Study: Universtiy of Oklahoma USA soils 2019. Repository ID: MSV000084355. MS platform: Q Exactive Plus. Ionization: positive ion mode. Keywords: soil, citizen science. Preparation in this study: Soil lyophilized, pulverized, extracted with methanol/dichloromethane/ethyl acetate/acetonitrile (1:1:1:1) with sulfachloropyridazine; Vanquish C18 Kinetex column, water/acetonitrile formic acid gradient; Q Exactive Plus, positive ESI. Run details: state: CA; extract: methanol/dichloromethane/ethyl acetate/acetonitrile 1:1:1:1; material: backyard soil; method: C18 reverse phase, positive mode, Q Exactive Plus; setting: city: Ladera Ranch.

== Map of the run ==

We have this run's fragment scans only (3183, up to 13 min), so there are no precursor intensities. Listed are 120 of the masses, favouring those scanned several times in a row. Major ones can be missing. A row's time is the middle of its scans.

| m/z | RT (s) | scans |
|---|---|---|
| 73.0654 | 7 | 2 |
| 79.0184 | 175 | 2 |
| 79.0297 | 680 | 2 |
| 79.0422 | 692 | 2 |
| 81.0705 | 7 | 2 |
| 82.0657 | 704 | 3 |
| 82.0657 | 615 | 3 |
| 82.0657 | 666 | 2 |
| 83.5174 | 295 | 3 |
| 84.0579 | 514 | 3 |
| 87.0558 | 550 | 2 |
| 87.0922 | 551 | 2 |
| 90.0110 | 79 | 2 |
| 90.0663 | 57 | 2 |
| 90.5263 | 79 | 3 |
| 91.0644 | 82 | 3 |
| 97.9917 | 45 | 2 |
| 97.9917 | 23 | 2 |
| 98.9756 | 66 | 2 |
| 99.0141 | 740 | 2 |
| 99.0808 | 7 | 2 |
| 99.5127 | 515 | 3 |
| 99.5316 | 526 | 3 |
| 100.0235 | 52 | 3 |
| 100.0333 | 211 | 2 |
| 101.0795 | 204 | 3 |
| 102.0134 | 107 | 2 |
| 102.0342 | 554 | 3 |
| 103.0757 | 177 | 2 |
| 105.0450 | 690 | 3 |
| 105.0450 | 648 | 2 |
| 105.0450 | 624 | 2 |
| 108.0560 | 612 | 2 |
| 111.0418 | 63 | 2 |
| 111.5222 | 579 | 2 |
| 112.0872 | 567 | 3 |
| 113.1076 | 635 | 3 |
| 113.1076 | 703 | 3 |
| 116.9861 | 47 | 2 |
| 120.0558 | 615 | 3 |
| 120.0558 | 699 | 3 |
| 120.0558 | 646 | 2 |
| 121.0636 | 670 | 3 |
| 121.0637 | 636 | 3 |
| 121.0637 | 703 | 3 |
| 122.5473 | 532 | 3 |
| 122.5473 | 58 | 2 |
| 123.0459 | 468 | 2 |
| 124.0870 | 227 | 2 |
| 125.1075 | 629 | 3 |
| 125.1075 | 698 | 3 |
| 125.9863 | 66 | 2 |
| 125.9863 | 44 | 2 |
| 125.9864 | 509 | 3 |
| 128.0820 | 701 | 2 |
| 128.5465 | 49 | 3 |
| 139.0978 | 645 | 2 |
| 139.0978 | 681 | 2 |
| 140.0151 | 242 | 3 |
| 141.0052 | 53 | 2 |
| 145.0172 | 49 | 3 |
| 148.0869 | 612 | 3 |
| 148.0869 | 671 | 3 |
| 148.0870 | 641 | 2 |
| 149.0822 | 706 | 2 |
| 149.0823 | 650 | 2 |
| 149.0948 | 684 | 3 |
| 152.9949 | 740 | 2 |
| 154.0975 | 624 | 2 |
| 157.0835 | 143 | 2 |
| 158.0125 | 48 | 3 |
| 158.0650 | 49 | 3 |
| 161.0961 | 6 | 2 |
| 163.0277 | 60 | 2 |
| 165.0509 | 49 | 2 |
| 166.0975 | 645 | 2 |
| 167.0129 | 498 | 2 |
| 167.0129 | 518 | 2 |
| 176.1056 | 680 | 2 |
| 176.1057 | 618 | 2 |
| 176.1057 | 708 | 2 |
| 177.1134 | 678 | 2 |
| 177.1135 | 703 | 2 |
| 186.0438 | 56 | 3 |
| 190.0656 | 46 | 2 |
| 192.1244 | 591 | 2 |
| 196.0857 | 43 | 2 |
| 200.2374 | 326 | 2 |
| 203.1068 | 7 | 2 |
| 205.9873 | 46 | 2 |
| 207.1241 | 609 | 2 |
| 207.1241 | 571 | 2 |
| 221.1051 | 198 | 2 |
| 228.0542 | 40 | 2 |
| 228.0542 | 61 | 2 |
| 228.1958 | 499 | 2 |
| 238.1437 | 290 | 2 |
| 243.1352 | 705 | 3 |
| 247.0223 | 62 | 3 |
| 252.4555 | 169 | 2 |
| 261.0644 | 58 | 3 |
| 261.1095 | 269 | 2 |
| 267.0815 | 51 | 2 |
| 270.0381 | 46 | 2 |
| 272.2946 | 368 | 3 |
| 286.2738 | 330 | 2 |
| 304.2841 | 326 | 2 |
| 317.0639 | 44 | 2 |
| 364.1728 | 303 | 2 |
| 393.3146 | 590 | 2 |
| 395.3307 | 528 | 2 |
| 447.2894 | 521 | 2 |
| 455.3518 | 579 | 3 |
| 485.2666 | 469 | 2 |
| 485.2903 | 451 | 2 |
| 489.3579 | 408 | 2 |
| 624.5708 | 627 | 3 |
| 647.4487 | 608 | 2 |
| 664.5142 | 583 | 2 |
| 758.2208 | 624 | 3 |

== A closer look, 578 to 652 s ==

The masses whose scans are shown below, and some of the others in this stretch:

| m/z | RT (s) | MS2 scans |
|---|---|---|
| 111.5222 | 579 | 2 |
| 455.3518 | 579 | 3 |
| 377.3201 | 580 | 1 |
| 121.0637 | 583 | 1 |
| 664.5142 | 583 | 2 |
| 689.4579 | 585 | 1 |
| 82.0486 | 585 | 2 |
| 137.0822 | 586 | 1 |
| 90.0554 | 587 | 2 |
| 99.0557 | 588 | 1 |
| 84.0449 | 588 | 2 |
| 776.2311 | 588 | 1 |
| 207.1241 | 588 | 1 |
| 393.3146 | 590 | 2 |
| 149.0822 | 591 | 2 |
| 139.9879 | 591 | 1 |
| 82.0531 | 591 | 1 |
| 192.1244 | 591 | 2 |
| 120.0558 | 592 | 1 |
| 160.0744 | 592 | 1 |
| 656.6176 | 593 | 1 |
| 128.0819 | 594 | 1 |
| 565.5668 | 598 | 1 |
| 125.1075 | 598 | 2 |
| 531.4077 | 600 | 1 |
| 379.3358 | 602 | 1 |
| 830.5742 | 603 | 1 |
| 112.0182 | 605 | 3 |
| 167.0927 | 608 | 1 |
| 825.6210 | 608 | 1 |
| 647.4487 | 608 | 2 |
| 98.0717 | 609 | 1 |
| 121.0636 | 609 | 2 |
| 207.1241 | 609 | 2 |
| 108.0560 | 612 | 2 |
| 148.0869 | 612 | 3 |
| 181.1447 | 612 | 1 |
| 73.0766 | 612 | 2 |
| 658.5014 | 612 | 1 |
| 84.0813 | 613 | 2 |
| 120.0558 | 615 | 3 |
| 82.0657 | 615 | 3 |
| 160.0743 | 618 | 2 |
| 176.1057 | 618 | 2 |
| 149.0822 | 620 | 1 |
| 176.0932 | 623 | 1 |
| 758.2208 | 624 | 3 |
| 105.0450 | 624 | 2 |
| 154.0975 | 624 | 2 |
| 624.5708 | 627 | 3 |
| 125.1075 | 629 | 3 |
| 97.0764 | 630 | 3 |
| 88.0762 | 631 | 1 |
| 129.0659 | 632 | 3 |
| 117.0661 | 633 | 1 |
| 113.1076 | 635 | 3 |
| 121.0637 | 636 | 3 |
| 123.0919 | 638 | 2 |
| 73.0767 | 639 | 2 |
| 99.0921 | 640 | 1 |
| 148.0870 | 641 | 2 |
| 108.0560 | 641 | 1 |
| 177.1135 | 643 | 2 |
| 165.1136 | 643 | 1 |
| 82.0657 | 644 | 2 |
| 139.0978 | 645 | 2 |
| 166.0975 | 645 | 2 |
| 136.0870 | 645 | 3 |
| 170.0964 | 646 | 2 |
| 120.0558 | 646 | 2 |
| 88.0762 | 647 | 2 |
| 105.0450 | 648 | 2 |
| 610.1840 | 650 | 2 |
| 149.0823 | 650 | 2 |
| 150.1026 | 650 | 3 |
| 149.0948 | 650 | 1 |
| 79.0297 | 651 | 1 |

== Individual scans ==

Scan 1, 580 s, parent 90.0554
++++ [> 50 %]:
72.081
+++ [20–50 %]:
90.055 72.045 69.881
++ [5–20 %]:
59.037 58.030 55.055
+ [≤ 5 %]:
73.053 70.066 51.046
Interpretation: Composition C3H8NO2+; not identified further. A better scan would help confirm this. Much of the strong signal is not assigned to this ion.

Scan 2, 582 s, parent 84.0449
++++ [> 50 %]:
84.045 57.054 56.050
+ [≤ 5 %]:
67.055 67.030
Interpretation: Tentative composition C4H6NO+. The call may need more than this one scan.

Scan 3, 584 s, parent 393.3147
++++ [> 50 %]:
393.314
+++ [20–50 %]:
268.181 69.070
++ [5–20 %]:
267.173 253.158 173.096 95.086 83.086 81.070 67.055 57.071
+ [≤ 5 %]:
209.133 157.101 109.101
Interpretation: Composition C28H41O+; not identified further. Likely class: Steroids and steroid derivatives.
Fragment ions:
m/z 393.314 C28H41O+ (precursor)
m/z 209.133 C16H17+
m/z 173.096 C12H13O+
m/z 157.101 C12H13+
m/z 109.101 C8H13+
m/z 95.086 C7H11+
m/z 83.086 C6H11+
m/z 81.070 C6H9+
m/z 69.070 C5H9+
m/z 67.055 C5H7+
m/z 57.071 C4H9+
Ranked candidates for C28H40O [M+H]+:
CC(C)C(C)C=CC(C)C1CC=C2C3=C(CCC21C)C1(C)CCC(=O)C=C1CC3 (in silico), p=10%
something else, p=90%

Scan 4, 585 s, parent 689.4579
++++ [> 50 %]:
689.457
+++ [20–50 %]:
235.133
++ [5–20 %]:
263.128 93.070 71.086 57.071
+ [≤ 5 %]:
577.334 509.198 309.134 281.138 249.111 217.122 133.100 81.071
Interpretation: Low-mass fragments fit 93.070 C7H9+, 81.071 C6H9+, 71.086 C5H11+, 57.071 C4H9+. Candidate ion formulas, none certain: C38H66NaO9+, score 0.24.

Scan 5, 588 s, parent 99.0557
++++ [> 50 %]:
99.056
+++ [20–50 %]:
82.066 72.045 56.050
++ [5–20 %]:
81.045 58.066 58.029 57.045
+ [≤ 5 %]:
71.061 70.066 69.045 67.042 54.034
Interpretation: Likely formula C4H6N2O ([M+H]+, ion C4H7N2O+).
Fragment ions:
m/z 99.056 C4H7N2O+ (precursor)
m/z 81.045 C4H5N2+ (H2O lost)
m/z 72.045 C3H6NO+ (HCN lost)
m/z 71.061 C3H7N2+ (CO lost)
m/z 58.029 C2H4NO+ (C2H3N lost)
m/z 57.045 C2H5N2+ (C2H2O lost)
m/z 56.050 C3H6N+ (HNCO lost)
m/z 54.034 C3H4N+ (CH3NO lost)

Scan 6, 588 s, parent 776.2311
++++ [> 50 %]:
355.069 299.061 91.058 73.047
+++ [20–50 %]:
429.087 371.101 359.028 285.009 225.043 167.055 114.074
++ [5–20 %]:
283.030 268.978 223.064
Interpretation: Reads as siloxane background ion.

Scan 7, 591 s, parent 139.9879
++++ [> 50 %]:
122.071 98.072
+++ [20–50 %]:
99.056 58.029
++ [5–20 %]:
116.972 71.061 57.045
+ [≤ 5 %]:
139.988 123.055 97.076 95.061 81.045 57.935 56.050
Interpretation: Unassigned.

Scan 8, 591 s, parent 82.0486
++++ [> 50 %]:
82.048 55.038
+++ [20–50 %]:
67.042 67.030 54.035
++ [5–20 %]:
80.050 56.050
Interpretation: Losses from the precursor: HCN to 55.038.

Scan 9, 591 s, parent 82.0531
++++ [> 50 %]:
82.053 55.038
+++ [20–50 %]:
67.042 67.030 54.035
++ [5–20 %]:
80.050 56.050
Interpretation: Low-mass fragments fit 67.030 C3H3N2+, 54.035 C3H4N+.

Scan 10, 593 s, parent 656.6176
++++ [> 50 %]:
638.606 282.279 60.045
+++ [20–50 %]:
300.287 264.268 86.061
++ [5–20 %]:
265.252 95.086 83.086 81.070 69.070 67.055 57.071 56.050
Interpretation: A weak lead: Cer 40:0;O4, C40H81NO5, [M+H]+.
Fragment ions:
m/z 282.279 C18H36NO+
m/z 265.252 C18H33O+
m/z 264.268 C18H34N+
m/z 95.086 C7H11+
m/z 86.061 C4H8NO+
m/z 83.086 C6H11+
m/z 81.070 C6H9+
m/z 69.070 C5H9+
m/z 67.055 C5H7+
m/z 60.045 C2H6NO+
m/z 57.071 C4H9+
m/z 56.050 C3H6N+

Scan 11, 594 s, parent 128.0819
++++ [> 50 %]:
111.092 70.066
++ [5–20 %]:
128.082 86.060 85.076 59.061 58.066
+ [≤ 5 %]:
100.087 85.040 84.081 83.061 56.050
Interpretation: Tentative composition C5H10N3O+. Much of the strong signal is not assigned to this ion.

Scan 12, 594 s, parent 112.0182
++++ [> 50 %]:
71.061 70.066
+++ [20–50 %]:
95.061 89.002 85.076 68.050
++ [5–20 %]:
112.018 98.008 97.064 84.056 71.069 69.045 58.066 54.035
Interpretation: No annotation.

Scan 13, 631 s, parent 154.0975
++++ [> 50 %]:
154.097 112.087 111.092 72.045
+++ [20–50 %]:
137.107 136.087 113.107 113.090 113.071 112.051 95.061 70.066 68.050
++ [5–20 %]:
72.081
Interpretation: Composition C7H12N3O+; not identified further.
Fragment ions:
m/z 154.097 C7H12N3O+ (precursor)
m/z 136.087 C7H10N3+ (H2O lost)
m/z 113.071 C5H9N2O+ (C2H3N lost)
m/z 112.087 C5H10N3+ (C2H2O lost)
m/z 112.051 C4H6N3O+ (C3H6 lost)
m/z 111.092 C6H11N2+ (HNCO lost)
m/z 95.061 C5H7N2+ (C2H5NO lost)
m/z 72.081 C4H10N+ (C3H2N2O lost)
m/z 72.045 C3H6NO+ (C4H6N2 lost)
m/z 70.066 C4H8N+ (C3H4N2O lost)
m/z 68.050 C4H6N+ (C3H6N2O lost)

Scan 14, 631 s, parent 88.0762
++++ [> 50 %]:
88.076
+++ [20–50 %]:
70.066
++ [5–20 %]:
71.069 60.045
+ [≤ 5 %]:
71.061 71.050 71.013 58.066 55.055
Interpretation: Likely formula C4H9NO ([M+H]+, ion C4H10NO+).
Fragment ions:
m/z 88.076 C4H10NO+ (precursor)
m/z 71.050 C4H7O+ (NH3 lost)
m/z 70.066 C4H8N+ (H2O lost)
m/z 60.045 C2H6NO+ (C2H4 lost)
m/z 58.066 C3H8N+ (CH2O lost)
Ranked candidates for C4H9NO [M+H]+:
2-(1-Aziridinyl)ethanol, OCCN1CC1, p=9%
pyrrolidin-3-ol, OC1CCNC1, p=4%
something else, p=87%

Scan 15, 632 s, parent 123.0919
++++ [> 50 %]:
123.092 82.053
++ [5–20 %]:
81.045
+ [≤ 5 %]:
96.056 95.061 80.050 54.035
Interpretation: Composition C7H11N2+; not identified further.
Fragment ions:
m/z 123.092 C7H11N2+ (precursor)
m/z 81.045 C4H5N2+ (C3H6 lost)

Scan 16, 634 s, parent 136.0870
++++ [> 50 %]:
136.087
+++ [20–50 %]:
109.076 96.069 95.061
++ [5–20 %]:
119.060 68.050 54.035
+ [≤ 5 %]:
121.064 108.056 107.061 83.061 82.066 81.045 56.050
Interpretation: Composition C7H10N3+; not identified further.
Fragment ions:
m/z 136.087 C7H10N3+ (precursor)
m/z 119.060 C7H7N2+ (NH3 lost)
m/z 109.076 C6H9N2+ (HCN lost)
m/z 108.056 C5H6N3+ (C2H4 lost)
m/z 107.061 C6H7N2+ (CH3N lost)
m/z 95.061 C5H7N2+ (C2H3N lost)
m/z 83.061 C4H7N2+ (C3H3N lost)
m/z 82.066 C5H8N+ (C2H2N2 lost)
m/z 81.045 C4H5N2+ (C3H5N lost)
m/z 68.050 C4H6N+ (C3H4N2 lost)
m/z 56.050 C3H6N+ (C4H4N2 lost)
m/z 54.035 C3H4N+ (C4H6N2 lost)

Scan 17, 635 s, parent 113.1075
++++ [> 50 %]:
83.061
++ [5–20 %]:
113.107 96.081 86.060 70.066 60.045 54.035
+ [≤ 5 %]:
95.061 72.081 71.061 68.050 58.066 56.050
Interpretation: Composition C6H13N2+; not identified further.
Fragment ions:
m/z 113.107 C6H13N2+ (precursor)
m/z 96.081 C6H10N+ (NH3 lost)
m/z 83.061 C4H7N2+ (C2H6 lost)
m/z 70.066 C4H8N+ (C2H5N lost)
m/z 54.035 C3H4N+ (C3H9N lost)

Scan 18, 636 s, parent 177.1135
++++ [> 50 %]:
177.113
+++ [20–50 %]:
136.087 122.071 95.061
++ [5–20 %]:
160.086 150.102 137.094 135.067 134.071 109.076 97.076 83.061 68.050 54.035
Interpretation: Composition C9H13N4+; not identified further.
Fragment ions:
m/z 177.113 C9H13N4+ (precursor)
m/z 160.086 C9H10N3+ (NH3 lost)
m/z 150.102 C8H12N3+ (HCN lost)
m/z 137.094 C7H11N3+•
m/z 136.087 C7H10N3+ (C2H3N lost)
m/z 135.067 C6H7N4+ (C3H6 lost)
m/z 134.071 C7H8N3+ (C2H5N lost)
m/z 122.071 C6H8N3+ (C3H5N lost)
m/z 109.076 C6H9N2+ (C3H4N2 lost)
m/z 97.076 C5H9N2+ (C4H4N2 lost)
m/z 95.061 C5H7N2+ (C4H6N2 lost)
m/z 83.061 C4H7N2+ (C5H6N2 lost)
m/z 68.050 C4H6N+
m/z 54.035 C3H4N+

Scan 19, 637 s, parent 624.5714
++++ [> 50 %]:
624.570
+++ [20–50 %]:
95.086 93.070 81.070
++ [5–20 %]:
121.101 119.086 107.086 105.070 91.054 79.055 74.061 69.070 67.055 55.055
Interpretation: Tentative composition C42H74NO2+.
Fragment ions:
m/z 624.570 C42H74NO2+ (precursor)
m/z 121.101 C9H13+
m/z 119.086 C9H11+
m/z 107.086 C8H11+
m/z 105.070 C8H9+
m/z 95.086 C7H11+
m/z 93.070 C7H9+
m/z 91.054 C7H7+
m/z 81.070 C6H9+
m/z 79.055 C6H7+
m/z 74.061 C3H8NO+
m/z 69.070 C5H9+
m/z 67.055 C5H7+
m/z 55.055 C4H7+

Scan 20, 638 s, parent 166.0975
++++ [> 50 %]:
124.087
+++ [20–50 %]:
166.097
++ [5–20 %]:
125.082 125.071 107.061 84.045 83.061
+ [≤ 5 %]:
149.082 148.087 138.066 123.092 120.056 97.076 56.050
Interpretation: Likely formula C8H11N3O ([M+H]+, ion C8H12N3O+).
Fragment ions:
m/z 166.097 C8H12N3O+ (precursor)
m/z 148.087 C8H10N3+ (H2O lost)
m/z 125.071 C6H9N2O+ (C2H3N lost)
m/z 124.087 C6H10N3+ (C2H2O lost)
m/z 107.061 C6H7N2+ (C2H5NO lost)
m/z 84.045 C4H6NO+ (C4H6N2 lost)
m/z 83.061 C4H7N2+ (C4H5NO lost)
Ranked candidates for C8H11N3O [M+H]+:
N-(2,5-dimethylpyrimidin-4-yl)acetamide, CC(=O)Nc1nc(C)ncc1C (in silico), p=9%
CC(=O)Nc1cnc(C)nc1C (in silico), p=4%
CC(=O)Nc1nc(C)cnc1C (in silico), p=4%
something else, p=83%

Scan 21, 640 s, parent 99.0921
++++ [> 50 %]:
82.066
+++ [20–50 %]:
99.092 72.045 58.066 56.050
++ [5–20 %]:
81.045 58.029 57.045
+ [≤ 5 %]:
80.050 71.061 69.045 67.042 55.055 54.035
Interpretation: Composition C5H11N2+; not identified further.
Fragment ions:
m/z 99.092 C5H11N2+ (precursor)
m/z 82.066 C5H8N+ (NH3 lost)
m/z 58.066 C3H8N+ (C2H3N lost)
m/z 57.045 C2H5N2+ (C3H6 lost)
m/z 56.050 C3H6N+ (C2H5N lost)

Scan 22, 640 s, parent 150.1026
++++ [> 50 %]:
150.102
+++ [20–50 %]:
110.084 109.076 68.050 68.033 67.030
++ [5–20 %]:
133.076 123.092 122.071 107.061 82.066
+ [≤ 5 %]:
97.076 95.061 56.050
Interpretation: Composition C8H12N3+; not identified further.
Fragment ions:
m/z 150.102 C8H12N3+ (precursor)
m/z 133.076 C8H9N2+ (NH3 lost)
m/z 123.092 C7H11N2+ (HCN lost)
m/z 122.071 C6H8N3+ (C2H4 lost)
m/z 109.076 C6H9N2+ (C2H3N lost)
m/z 107.061 C6H7N2+ (C2H5N lost)
m/z 97.076 C5H9N2+ (C3H3N lost)
m/z 95.061 C5H7N2+ (C3H5N lost)
m/z 82.066 C5H8N+ (C3H4N2 lost)
m/z 68.050 C4H6N+ (C4H6N2 lost)
m/z 67.030 C3H3N2+ (C5H9N lost)
m/z 56.050 C3H6N+ (C5H6N2 lost)

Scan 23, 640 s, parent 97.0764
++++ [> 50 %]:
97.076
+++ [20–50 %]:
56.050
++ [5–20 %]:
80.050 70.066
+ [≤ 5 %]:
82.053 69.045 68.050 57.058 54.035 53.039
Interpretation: Composition C5H9N2+; not identified further.
Fragment ions:
m/z 97.076 C5H9N2+ (precursor)
m/z 80.050 C5H6N+ (NH3 lost)
m/z 70.066 C4H8N+ (HCN lost)
m/z 68.050 C4H6N+ (CH3N lost)
m/z 56.050 C3H6N+ (C2H3N lost)
m/z 54.035 C3H4N+ (C2H5N lost)

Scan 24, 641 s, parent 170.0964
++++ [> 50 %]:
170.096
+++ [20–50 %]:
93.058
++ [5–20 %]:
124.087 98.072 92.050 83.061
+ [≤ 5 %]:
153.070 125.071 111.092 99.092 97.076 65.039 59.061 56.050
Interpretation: Composition C12H12N+; not identified further. Likely class: Benzene and substituted derivatives.
Fragment ions:
m/z 170.096 C12H12N+ (precursor)
m/z 153.070 C12H9+ (NH3 lost)
m/z 93.058 C6H7N+•
m/z 92.050 C6H6N+ (C6H6 lost)
m/z 65.039 C5H5+
m/z 56.050 C3H6N+

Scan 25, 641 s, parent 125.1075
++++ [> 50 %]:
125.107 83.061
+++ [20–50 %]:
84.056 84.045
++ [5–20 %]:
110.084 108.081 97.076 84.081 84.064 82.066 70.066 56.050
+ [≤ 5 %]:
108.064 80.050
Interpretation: Composition C7H13N2+; not identified further.
Fragment ions:
m/z 125.107 C7H13N2+ (precursor)
m/z 108.081 C7H10N+ (NH3 lost)
m/z 97.076 C5H9N2+ (C2H4 lost)
m/z 84.081 C5H10N+ (C2H3N lost)
m/z 83.061 C4H7N2+ (C3H6 lost)
m/z 82.066 C5H8N+ (C2H5N lost)
m/z 80.050 C5H6N+ (C2H7N lost)
m/z 70.066 C4H8N+ (C3H5N lost)
m/z 56.050 C3H6N+ (C4H7N lost)

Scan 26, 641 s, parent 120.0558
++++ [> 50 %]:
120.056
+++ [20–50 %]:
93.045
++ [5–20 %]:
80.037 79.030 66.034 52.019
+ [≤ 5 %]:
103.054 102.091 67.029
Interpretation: Composition C6H6N3+; not identified further.
Fragment ions:
m/z 120.056 C6H6N3+ (precursor)
m/z 93.045 C5H5N2+ (HCN lost)
m/z 80.037 C4H4N2+•
m/z 79.030 C4H3N2+ (C2H3N lost)
m/z 66.034 C4H4N+ (C2H2N2 lost)
m/z 52.019 C3H2N+ (C3H4N2 lost)

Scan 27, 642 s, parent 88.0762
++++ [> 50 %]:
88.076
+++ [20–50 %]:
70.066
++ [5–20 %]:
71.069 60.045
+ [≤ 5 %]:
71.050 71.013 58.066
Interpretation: Likely formula C4H9NO ([M+H]+, ion C4H10NO+).
Fragment ions:
m/z 88.076 C4H10NO+ (precursor)
m/z 71.050 C4H7O+ (NH3 lost)
m/z 70.066 C4H8N+ (H2O lost)
m/z 60.045 C2H6NO+ (C2H4 lost)
m/z 58.066 C3H8N+ (CH2O lost)
Ranked candidates for C4H9NO [M+H]+:
2-(1-Aziridinyl)ethanol, OCCN1CC1, p=9%
pyrrolidin-3-ol, OC1CCNC1, p=4%
something else, p=87%

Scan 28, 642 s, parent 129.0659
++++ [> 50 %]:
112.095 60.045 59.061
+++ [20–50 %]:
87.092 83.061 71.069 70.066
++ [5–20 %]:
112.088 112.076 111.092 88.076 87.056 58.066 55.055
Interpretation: Composition C5H9N2O2+; not identified further.
Fragment ions:
m/z 87.056 C3H7N2O+ (C2H2O lost)
m/z 83.061 C4H7N2+ (CH2O2 lost)
m/z 70.066 C4H8N+ (CHNO2 lost)
m/z 60.045 C2H6NO+ (C3H3NO lost)
m/z 59.061 C2H7N2+ (C3H2O2 lost)
m/z 58.066 C3H8N+ (C2HNO2 lost)
m/z 55.055 C4H7+ (CH2N2O2 lost)

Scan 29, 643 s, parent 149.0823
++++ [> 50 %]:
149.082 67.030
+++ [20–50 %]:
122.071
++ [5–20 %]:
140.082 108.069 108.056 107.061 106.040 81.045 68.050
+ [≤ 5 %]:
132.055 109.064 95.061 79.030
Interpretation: Composition C7H9N4+; not identified further.
Fragment ions:
m/z 149.082 C7H9N4+ (precursor)
m/z 122.071 C6H8N3+ (HCN lost)
m/z 108.069 C6H8N2+•
m/z 108.056 C5H6N3+ (C2H3N lost)
m/z 107.061 C6H7N2+ (CH2N2 lost)
m/z 106.040 C5H4N3+ (C2H5N lost)
m/z 81.045 C4H5N2+ (C3H4N2 lost)
m/z 68.050 C4H6N+ (C3H3N3 lost)
m/z 67.030 C3H3N2+ (C4H6N2 lost)

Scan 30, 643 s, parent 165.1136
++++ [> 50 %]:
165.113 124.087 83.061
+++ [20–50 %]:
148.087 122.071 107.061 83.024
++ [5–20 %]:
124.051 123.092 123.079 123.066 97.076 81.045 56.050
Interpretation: Composition C8H13N4+; not identified further.
Fragment ions:
m/z 165.113 C8H13N4+ (precursor)
m/z 148.087 C8H10N3+ (NH3 lost)
m/z 124.087 C6H10N3+ (C2H3N lost)
m/z 123.092 C7H11N2+ (CH2N2 lost)
m/z 123.079 C6H9N3+•
m/z 123.066 C5H7N4+ (C3H6 lost)
m/z 122.071 C6H8N3+ (C2H5N lost)
m/z 107.061 C6H7N2+ (C2H6N2 lost)
m/z 97.076 C5H9N2+ (C3H4N2 lost)
m/z 83.061 C4H7N2+ (C4H6N2 lost)
m/z 81.045 C4H5N2+ (C4H8N2 lost)
m/z 56.050 C3H6N+

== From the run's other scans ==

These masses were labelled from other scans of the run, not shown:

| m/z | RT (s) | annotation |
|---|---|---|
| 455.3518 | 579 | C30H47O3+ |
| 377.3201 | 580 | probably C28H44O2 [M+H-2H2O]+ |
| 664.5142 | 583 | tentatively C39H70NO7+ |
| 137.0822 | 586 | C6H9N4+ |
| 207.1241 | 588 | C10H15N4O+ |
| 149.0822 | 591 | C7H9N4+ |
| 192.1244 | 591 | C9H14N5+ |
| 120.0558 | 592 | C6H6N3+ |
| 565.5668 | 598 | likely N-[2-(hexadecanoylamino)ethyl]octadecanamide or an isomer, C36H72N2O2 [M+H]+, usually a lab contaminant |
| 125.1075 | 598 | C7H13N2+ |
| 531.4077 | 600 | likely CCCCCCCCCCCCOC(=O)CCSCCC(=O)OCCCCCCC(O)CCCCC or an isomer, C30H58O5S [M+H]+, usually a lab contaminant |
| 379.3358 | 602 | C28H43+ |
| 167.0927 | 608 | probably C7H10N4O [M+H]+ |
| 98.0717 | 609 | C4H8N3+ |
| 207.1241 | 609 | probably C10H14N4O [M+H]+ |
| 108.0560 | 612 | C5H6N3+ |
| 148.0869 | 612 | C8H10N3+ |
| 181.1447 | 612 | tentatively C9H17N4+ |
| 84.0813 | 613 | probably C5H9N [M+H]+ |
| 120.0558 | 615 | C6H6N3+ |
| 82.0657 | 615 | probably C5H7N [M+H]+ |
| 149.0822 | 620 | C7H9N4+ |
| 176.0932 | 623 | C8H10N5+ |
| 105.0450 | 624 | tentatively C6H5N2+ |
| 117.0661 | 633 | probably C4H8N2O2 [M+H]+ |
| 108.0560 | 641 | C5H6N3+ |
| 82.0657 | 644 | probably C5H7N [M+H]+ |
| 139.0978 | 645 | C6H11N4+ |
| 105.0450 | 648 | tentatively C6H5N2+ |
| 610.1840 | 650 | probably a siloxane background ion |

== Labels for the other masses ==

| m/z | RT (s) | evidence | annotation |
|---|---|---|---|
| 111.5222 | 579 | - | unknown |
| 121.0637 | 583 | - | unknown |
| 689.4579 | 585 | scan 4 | unknown |
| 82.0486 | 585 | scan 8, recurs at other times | unknown (perhaps background, or a peak's tail) |
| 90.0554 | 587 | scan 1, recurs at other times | probably C3H8NO2+ (the spectrum may be mixed) (perhaps background, or a peak's tail) |
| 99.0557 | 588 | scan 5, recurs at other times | probably C4H6N2O [M+H]+ (perhaps background, or a peak's tail) |
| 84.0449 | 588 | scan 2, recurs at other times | tentatively C4H6NO+ (perhaps background, or a peak's tail) |
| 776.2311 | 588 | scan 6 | probably a siloxane background ion |
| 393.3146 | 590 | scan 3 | C28H41O+ |
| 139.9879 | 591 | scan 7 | unknown |
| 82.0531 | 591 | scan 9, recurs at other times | unknown (perhaps background, or a peak's tail) |
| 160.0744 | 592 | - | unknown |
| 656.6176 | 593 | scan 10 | tentatively Cer 40:0;O4, C40H81NO5 [M+H]+ |
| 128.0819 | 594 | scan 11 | tentatively C5H10N3O+ (the spectrum may be mixed) |
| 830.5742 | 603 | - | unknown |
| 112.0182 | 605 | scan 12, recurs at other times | unknown (perhaps background, or a peak's tail) |
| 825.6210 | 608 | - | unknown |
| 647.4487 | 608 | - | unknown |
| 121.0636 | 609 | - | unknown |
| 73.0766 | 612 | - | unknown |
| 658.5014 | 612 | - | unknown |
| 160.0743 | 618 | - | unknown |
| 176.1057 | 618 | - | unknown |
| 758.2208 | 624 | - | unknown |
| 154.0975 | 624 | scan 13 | C7H12N3O+ |
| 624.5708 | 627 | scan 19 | tentatively C42H74NO2+ |
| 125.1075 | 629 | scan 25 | C7H13N2+ |
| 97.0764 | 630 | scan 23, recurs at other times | C5H9N2+ (perhaps background, or a peak's tail) |
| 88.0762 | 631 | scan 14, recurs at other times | probably C4H9NO [M+H]+ (perhaps background, or a peak's tail) |
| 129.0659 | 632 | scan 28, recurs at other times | C5H9N2O2+ (perhaps background, or a peak's tail) |
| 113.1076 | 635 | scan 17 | C6H13N2+ |
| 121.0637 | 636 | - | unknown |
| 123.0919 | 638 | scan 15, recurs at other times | C7H11N2+ (perhaps background, or a peak's tail) |
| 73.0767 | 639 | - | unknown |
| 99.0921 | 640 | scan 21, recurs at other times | C5H11N2+ (perhaps background, or a peak's tail) |
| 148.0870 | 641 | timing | probably [M+H-H2O]+ of the molecule that gives 166.0975 (C8H11N3O) |
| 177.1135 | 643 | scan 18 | C9H13N4+ |
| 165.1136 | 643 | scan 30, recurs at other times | C8H13N4+ (perhaps background, or a peak's tail) |
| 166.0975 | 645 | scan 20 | probably C8H11N3O [M+H]+ |
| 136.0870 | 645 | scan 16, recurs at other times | C7H10N3+ (perhaps background, or a peak's tail) |
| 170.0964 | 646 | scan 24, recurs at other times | C12H12N+ (perhaps background, or a peak's tail) |
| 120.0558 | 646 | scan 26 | C6H6N3+ |
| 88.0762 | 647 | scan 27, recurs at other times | probably C4H9NO [M+H]+ (perhaps background, or a peak's tail) |
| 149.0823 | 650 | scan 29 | C7H9N4+ |
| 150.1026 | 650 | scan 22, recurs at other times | C8H12N3+ (perhaps background, or a peak's tail) |
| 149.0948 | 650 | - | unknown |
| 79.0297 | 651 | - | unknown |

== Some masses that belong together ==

- At 645 s, 2 masses probably come from one molecule, C8H11N3O: 166.0975 [M+H]+ and 148.0870 [M+H-H2O]+.